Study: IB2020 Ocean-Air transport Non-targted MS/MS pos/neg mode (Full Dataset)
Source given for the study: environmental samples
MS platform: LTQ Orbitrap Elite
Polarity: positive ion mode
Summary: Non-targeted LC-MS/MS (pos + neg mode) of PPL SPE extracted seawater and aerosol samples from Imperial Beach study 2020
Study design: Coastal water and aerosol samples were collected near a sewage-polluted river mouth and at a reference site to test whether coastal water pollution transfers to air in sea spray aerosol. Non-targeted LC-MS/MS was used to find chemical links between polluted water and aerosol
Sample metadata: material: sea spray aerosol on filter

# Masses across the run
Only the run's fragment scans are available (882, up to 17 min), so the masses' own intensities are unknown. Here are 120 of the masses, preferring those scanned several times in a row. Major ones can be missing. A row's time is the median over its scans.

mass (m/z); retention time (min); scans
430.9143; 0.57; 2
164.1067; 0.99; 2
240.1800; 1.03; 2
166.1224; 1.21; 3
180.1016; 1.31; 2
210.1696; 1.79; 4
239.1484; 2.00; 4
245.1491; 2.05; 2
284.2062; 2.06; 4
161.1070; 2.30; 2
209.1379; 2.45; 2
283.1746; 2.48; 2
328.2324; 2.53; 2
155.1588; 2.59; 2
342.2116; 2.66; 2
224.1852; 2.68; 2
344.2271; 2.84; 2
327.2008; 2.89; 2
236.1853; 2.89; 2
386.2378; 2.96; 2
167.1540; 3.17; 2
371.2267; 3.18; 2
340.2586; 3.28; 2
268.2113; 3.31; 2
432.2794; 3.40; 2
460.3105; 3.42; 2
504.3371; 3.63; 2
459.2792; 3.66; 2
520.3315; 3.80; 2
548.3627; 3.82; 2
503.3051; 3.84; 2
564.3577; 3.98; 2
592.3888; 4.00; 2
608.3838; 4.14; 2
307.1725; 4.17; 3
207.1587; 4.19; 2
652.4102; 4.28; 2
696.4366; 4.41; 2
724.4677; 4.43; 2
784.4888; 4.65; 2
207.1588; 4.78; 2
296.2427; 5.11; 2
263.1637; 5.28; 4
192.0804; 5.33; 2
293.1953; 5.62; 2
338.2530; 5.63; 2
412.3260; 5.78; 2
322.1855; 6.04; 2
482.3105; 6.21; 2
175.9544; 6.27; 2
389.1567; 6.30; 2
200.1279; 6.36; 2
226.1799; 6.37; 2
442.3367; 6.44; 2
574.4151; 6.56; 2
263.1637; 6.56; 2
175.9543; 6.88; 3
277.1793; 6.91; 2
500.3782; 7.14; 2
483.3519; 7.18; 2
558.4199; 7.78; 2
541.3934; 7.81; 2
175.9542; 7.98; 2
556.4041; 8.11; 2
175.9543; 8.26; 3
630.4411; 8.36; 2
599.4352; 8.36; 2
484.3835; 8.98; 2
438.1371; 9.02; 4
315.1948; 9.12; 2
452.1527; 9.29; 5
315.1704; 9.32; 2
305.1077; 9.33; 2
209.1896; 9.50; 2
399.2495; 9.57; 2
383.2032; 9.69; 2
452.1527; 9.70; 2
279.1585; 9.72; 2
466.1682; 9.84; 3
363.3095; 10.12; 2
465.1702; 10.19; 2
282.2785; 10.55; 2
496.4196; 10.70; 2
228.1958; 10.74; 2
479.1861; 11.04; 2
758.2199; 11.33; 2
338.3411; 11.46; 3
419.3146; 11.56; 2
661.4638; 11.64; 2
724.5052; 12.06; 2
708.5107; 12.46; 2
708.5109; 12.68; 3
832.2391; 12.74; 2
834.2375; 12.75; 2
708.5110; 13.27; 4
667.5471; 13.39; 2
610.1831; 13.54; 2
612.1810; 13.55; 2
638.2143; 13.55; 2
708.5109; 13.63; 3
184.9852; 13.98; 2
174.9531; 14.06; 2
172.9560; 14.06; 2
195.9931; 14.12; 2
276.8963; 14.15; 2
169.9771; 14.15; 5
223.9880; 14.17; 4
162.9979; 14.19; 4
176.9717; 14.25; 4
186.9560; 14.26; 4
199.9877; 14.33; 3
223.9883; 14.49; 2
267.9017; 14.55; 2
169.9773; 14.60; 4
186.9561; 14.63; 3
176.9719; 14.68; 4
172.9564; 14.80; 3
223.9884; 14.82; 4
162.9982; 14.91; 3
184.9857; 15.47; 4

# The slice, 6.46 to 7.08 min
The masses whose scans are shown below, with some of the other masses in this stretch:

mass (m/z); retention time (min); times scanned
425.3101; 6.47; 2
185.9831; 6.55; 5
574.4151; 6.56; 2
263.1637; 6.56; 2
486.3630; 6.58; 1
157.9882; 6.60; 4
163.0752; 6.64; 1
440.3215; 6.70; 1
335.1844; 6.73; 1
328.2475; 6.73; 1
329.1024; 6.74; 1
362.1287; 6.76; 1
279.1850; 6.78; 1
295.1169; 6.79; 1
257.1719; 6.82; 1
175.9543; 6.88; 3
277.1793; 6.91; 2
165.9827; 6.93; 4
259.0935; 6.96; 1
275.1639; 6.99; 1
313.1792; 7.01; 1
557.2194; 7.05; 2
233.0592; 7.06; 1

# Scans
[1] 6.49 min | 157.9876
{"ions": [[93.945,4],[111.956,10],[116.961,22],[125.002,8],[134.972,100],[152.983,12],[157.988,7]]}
Likely inorganic or metal-containing ion.

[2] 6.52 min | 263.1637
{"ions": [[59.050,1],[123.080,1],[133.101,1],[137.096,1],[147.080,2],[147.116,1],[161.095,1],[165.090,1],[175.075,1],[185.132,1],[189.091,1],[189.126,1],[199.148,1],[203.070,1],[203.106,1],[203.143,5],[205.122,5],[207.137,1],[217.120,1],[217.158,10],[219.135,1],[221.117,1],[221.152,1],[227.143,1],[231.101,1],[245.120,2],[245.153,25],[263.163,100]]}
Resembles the [M+H-H2O]+ spectrum of Gamma-CEHC (Cc1c(O)cc2c(c1C)OC(C)(CCC(=O)O)CC2, m/z 247.1329); the precursor differs by +CH4. That gives C16H23O3+. The scaffold is a hypothesis.
Peak formulas, by exact mass:
  161.095 = C11H13O+
  165.090 = C10H13O2+ loss of C6H10O
  175.075 = C11H11O2+ loss of C5H12O
  189.091 = C12H13O2+ loss of C4H10O
  189.126 = C13H17O+ loss of C3H6O2
  203.106 = C13H15O2+ loss of C3H8O
  203.143 = C14H19O+ loss of C2H4O2
  205.122 = C13H17O2+ loss of C3H6O
  207.137 = C13H19O2+ loss of C3H4O
  217.158 = C15H21O+ loss of CH2O2
  221.117 = C13H17O3+ loss of C3H6
  221.152 = C14H21O2+ loss of C2H2O
  227.143 = C16H19O+ loss of 2 H2O
  245.153 = C16H21O2+ loss of H2O
  263.163 = C16H23O3+ (precursor)

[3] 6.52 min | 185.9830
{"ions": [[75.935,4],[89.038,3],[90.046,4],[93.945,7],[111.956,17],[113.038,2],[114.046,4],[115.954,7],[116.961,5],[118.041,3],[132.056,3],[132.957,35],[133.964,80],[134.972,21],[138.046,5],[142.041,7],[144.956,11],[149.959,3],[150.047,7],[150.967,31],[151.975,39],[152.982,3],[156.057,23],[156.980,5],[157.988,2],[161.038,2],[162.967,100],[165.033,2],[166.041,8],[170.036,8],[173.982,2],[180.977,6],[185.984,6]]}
Likely inorganic or metal-containing ion.

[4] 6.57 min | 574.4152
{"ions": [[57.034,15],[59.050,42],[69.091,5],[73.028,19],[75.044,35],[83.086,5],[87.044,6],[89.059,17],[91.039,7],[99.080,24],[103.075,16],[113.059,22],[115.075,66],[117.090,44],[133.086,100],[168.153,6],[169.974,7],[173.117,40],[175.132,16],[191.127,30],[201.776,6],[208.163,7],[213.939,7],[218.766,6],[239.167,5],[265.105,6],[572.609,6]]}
Likely formula C27H56O11 ([M+NH4]+, ion C27H60NO11+).
Peak formulas, by exact mass:
  57.034 = C3H5O+
  59.050 = C3H7O+
  73.028 = C3H5O2+
  75.044 = C3H7O2+
  83.086 = C6H11+
  87.044 = C4H7O2+
  89.059 = C4H9O2+
  91.039 = C3H7O3+
  99.080 = C6H11O+
  103.075 = C5H11O2+
  113.059 = C6H9O2+
  115.075 = C6H11O2+
  117.090 = C6H13O2+
  133.086 = C6H13O3+
  173.117 = C9H17O3+
  175.132 = C9H19O3+
  191.127 = C9H19O4+

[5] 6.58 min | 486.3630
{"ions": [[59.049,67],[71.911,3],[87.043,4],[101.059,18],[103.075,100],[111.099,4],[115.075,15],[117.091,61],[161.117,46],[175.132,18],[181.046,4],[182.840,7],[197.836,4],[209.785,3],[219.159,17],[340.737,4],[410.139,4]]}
Likely formula C23H48O9 ([M+NH4]+, ion C23H52NO9+).
Possible structures for C23H48O9 [M+NH4]+ (probability):
  CC(O)COC(C)COC(C)COC(C)COC(C)COC(C)COC(C)COCCO (in silico) 0.09
  CC(CO)OCC(C)OCC(C)OCC(C)OCC(C)OCC(C)OCC(C)OCCO (in silico) 0.03
  none of these 0.88
Peak formulas, by exact mass:
  59.049 = C3H7O+
  87.043 = C4H7O2+
  101.059 = C5H9O2+
  103.075 = C5H11O2+
  115.075 = C6H11O2+
  117.091 = C6H13O2+
  161.117 = C8H17O3+
  175.132 = C9H19O3+
  219.159 = C11H23O4+

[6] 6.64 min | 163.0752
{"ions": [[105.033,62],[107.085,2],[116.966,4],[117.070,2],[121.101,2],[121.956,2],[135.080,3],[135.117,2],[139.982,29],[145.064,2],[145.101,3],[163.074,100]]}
The ion is C10H11O2+.
Possible structures for C10H10O2 [M+H]+ (probability):
  Allyl benzoate, C=CCOC(=O)c1ccccc1 0.48
  Benzoylacetone, CC(=O)CC(=O)c1ccccc1 0.17
  none of these 0.35
Peak formulas, by exact mass:
  105.033 = C7H5O+ loss of C3H6O
  135.080 = C9H11O+ loss of CO
  163.074 = C10H11O2+ (precursor)

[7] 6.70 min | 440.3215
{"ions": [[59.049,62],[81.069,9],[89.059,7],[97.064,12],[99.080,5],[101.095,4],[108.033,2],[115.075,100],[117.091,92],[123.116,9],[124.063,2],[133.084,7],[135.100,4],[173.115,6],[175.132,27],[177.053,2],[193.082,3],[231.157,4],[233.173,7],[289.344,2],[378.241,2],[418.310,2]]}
Likely formula C21H42O8 ([M+NH4]+, ion C21H46NO8+). Class: Organooxygen compounds.
Possible structures for C21H42O8 [M+NH4]+ (probability):
  CC(O)COC(C)COC(C)COC(C)COC(C)COC(C)COCC1CO1 (in silico) 0.10
  CC(=O)COC(C)COC(C)COC(C)COC(C)COC(C)COC(C)CO (in silico) 0.03
  none of these 0.87
Peak formulas, by exact mass:
  59.049 = C3H7O+
  81.069 = C6H9+
  89.059 = C4H9O2+
  97.064 = C6H9O+
  99.080 = C6H11O+
  101.095 = C6H13O+
  115.075 = C6H11O2+
  117.091 = C6H13O2+
  123.116 = C9H15+
  175.132 = C9H19O3+
  233.173 = C12H25O4+

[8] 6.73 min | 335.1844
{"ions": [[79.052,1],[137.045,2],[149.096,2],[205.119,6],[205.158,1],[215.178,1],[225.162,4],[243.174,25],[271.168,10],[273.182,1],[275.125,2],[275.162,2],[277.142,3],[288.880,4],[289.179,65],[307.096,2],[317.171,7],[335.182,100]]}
Ranked ion formulas (unconfirmed): C19H27O5+, score 0.94. If right, neutral C19H26O5, [M+H]+. If C19H27O5+: assigned ions: 289.179 C18H25O3+, 277.142 C16H21O4+, 271.168 C18H23O2+, 243.174 C17H23O+, 225.162 C17H21+. Neutral losses: CH2O2 to 289.179, CH2O2 + H2O to 271.168.

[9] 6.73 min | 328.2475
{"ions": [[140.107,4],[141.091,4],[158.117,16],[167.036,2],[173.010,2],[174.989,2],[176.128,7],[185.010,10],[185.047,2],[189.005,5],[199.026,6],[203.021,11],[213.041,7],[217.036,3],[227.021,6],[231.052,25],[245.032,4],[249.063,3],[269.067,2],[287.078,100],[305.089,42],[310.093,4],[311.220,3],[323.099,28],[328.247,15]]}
The ion is C18H34NO4+. A better scan would help confirm this. Some main peaks are unassigned, so the spectrum may be mixed.

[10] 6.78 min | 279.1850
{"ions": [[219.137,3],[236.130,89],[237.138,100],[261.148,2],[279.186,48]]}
Likely formula C19H22N2 ([M+H]+, ion C19H23N2+).
Possible structures for C19H22N2 [M+H]+ (probability):
  CCN(c1ccc(-c2cc3ccccc3[nH]2)cc1)C(C)C (in silico) 0.10
  none of these 0.90
Peak formulas, by exact mass:
  236.130 = C16H16N2+•
  237.138 = C16H17N2+ loss of C3H6
  279.186 = C19H23N2+ (precursor)

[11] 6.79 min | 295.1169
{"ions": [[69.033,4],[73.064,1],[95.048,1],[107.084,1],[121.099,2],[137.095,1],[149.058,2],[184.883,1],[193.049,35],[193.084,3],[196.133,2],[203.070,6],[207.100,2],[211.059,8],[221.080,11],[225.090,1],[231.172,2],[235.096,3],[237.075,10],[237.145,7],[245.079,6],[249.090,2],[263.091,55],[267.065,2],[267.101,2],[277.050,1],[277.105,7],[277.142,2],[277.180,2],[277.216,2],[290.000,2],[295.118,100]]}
Likely formula C15H18O6 ([M+H]+, ion C15H19O6+).
Possible structures for C15H18O6 [M+H]+ (probability):
  Erinaceolactone G, COC(=O)CC(C)Cc1c(OC)cc2c(c1O)COC2=O 0.18
  COc1cc(O)c2c(c1)C1OC(C)(OC)CC1(O)CC2=O 0.03
  none of these 0.79
Peak formulas, by exact mass:
  69.033 = C4H5O+
  193.049 = C10H9O4+
  203.070 = C12H11O3+ loss of C3H8O3
  211.059 = C10H11O5+ loss of C5H8O
  221.080 = C12H13O4+ loss of C3H6O2
  235.096 = C13H15O4+ loss of C2H4O2
  237.075 = C12H13O5+ loss of C3H6O
  245.079 = C14H13O4+
  263.091 = C14H15O5+ loss of CH4O
  277.105 = C15H17O5+ loss of H2O
  295.118 = C15H19O6+ (precursor)

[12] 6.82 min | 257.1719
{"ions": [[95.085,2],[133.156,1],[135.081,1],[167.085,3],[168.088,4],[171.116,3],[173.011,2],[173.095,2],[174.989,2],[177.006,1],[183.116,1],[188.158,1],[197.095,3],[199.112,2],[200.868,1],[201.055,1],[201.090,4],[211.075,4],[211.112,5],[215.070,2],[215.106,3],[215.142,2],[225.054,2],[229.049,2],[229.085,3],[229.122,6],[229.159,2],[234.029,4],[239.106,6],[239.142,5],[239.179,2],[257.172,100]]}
The ion is C12H26NaO4+. This ion alone may not settle the call.

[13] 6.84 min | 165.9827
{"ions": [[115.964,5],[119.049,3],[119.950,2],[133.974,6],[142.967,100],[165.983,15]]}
Likely inorganic or metal-containing ion.

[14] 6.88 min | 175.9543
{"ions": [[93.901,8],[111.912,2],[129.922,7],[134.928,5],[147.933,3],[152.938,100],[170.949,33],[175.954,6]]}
Likely inorganic or metal-containing ion.

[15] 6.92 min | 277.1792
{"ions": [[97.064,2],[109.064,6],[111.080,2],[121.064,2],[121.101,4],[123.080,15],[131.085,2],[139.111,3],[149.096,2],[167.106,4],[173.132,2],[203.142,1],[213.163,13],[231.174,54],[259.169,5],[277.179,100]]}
Tentatively 13-Keto-8(14)-Podocarpen-18-oic acid, CC1(C(=O)O)CCCC2(C)C3CCC(=O)C=C3CCC12 (C17H24O3, [M+H]+).
Possible structures for C17H24O3 [M+H]+ (probability):
  13-Keto-8(14)-Podocarpen-18-oic acid, CC1(C(=O)O)CCCC2(C)C3CCC(=O)C=C3CCC12 0.59
  CC1(C(=O)O)CCC2C(CCC3=CC(=O)CCC32C)C1 0.04
  CC(C)=C1CC(C)(C(=O)O)C23CCCC12CC(=O)CC3 0.03
  none of these 0.34
Peak formulas, by exact mass:
  97.064 = C6H9O+
  109.064 = C7H9O+
  121.101 = C9H13+
  123.080 = C8H11O+
  139.111 = C9H15O+
  149.096 = C10H13O+
  167.106 = C10H15O2+
  173.132 = C13H17+
  213.163 = C16H21+ loss of CH2O2 + H2O
  231.174 = C16H23O+ loss of CH2O2
  259.169 = C17H23O2+ loss of H2O
  277.179 = C17H25O3+ (precursor)

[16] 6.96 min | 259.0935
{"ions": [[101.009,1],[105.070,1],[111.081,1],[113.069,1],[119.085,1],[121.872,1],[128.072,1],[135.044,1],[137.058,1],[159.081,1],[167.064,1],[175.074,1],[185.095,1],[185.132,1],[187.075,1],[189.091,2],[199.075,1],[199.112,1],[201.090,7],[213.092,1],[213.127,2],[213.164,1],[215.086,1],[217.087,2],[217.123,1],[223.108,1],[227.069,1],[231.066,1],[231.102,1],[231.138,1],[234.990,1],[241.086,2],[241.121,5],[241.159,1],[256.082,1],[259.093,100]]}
Tentative composition C13H16NaO4+.

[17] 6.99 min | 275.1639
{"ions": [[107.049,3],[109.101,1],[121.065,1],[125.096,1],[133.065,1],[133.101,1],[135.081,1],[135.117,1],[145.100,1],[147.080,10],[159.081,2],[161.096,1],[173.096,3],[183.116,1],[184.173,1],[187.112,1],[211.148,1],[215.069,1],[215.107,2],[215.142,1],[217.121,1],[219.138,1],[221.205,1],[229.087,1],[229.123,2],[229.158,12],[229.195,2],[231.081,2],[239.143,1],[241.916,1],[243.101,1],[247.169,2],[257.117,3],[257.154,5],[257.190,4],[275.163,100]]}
Likely formula C17H22O3 ([M+H]+, ion C17H23O3+).
Possible structures for C17H22O3 [M+H]+ (probability):
  Podocarpic acid, CC1(C(=O)O)CCCC2(C)c3cc(O)ccc3CCC12 0.40
  13-Hydroxy-8,11,13-podocarpatrien-18-oic acid, CC1(C(=O)O)CCCC2(C)c3ccc(O)cc3CCC12 0.09
  none of these 0.51
Peak formulas, by exact mass:
  107.049 = C7H7O+
  109.101 = C8H13+
  121.065 = C8H9O+
  125.096 = C8H13O+
  133.065 = C9H9O+
  133.101 = C10H13+
  135.081 = C9H11O+
  135.117 = C10H15+
  145.100 = C11H13+
  147.080 = C10H11O+
  159.081 = C11H11O+
  161.096 = C11H13O+
  173.096 = C12H13O+
  183.116 = C14H15+ loss of C3H8O3
  187.112 = C13H15O+ loss of C4H8O2
  211.148 = C16H19+ loss of CH2O2 + H2O
  215.107 = C14H15O2+ loss of C3H8O
  215.142 = C15H19O+ loss of C2H4O2
  217.121 = C14H17O2+ loss of C3H6O
  219.138 = C14H19O2+ loss of C3H4O
  229.158 = C16H21O+ loss of CH2O2
  239.143 = C17H19O+ loss of 2 H2O
  247.169 = C16H23O2+ loss of CO
  275.163 = C17H23O3+ (precursor)

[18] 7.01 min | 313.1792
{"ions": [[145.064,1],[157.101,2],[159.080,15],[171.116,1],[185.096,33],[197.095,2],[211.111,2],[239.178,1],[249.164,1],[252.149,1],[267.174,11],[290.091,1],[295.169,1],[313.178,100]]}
The ion is C20H25O3+.
Peak formulas, by exact mass:
  157.101 = C12H13+
  159.080 = C11H11O+
  185.096 = C13H13O+
  197.095 = C14H13O+
  211.111 = C15H15O+
  267.174 = C19H23O+ loss of CH2O2
  313.178 = C20H25O3+ (precursor)

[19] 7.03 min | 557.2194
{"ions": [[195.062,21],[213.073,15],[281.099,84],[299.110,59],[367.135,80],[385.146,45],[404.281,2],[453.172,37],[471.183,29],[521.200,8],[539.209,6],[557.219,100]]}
Likely CC(O)CC(=O)OC(C)CC(=O)OC(C)CC(=O)OC(C)CC(=O)OC(C)CC(=O)OC(C)CC(=O)O (C24H38O13, [M+Na]+). Class: Carboxylic acids and derivatives.
Possible structures for C24H38O13 [M+Na]+ (probability):
  CC(O)CC(=O)OC(C)CC(=O)OC(C)CC(=O)OC(C)CC(=O)OC(C)CC(=O)OC(C)CC(=O)O 0.79
  none of these 0.21
Peak formulas, by exact mass:
  195.062 = C8H12NaO4+
  213.073 = C8H14NaO5+
  281.099 = C12H18NaO6+
  299.110 = C12H20NaO7+
  367.135 = C16H24NaO8+
  385.146 = C16H26NaO9+
  453.172 = C20H30NaO10+
  471.183 = C20H32NaO11+ loss of C4H6O2
  539.209 = C24H36NaO12+ loss of H2O
  557.219 = C24H38NaO13+ (precursor)

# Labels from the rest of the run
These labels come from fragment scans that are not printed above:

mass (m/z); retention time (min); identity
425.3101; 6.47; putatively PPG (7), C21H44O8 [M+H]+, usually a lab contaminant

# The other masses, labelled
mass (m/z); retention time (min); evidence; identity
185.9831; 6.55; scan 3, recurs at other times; probably an inorganic or metal-containing ion (perhaps background, or a peak's tail)
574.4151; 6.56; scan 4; probably C27H56O11 [M+NH4]+
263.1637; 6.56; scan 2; C16H23O3+
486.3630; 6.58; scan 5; probably C23H48O9 [M+NH4]+
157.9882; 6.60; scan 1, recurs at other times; probably an inorganic or metal-containing ion (perhaps background, or a peak's tail)
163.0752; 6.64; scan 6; C10H11O2+
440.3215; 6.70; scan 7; probably C21H42O8 [M+NH4]+
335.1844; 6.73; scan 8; no label
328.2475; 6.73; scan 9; probably C18H34NO4+ (the spectrum may be mixed)
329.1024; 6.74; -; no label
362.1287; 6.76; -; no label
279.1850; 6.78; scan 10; probably C19H22N2 [M+H]+
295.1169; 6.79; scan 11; probably C15H18O6 [M+H]+
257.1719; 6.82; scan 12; probably C12H26NaO4+
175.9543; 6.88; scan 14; probably an inorganic or metal-containing ion
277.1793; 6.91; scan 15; tentatively 13-Keto-8(14)-Podocarpen-18-oic acid, C17H24O3 [M+H]+
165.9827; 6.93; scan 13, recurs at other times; probably an inorganic or metal-containing ion (perhaps background, or a peak's tail)
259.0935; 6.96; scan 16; tentatively C13H16NaO4+
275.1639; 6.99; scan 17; probably C17H22O3 [M+H]+
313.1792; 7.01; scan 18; C20H25O3+
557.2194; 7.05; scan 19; likely CC(O)CC(=O)OC(C)CC(=O)OC(C)CC(=O)OC(C)CC(=O)OC(C)CC(=O)OC(C)CC(=O)O, C24H38O13 [M+Na]+, usually a lab contaminant
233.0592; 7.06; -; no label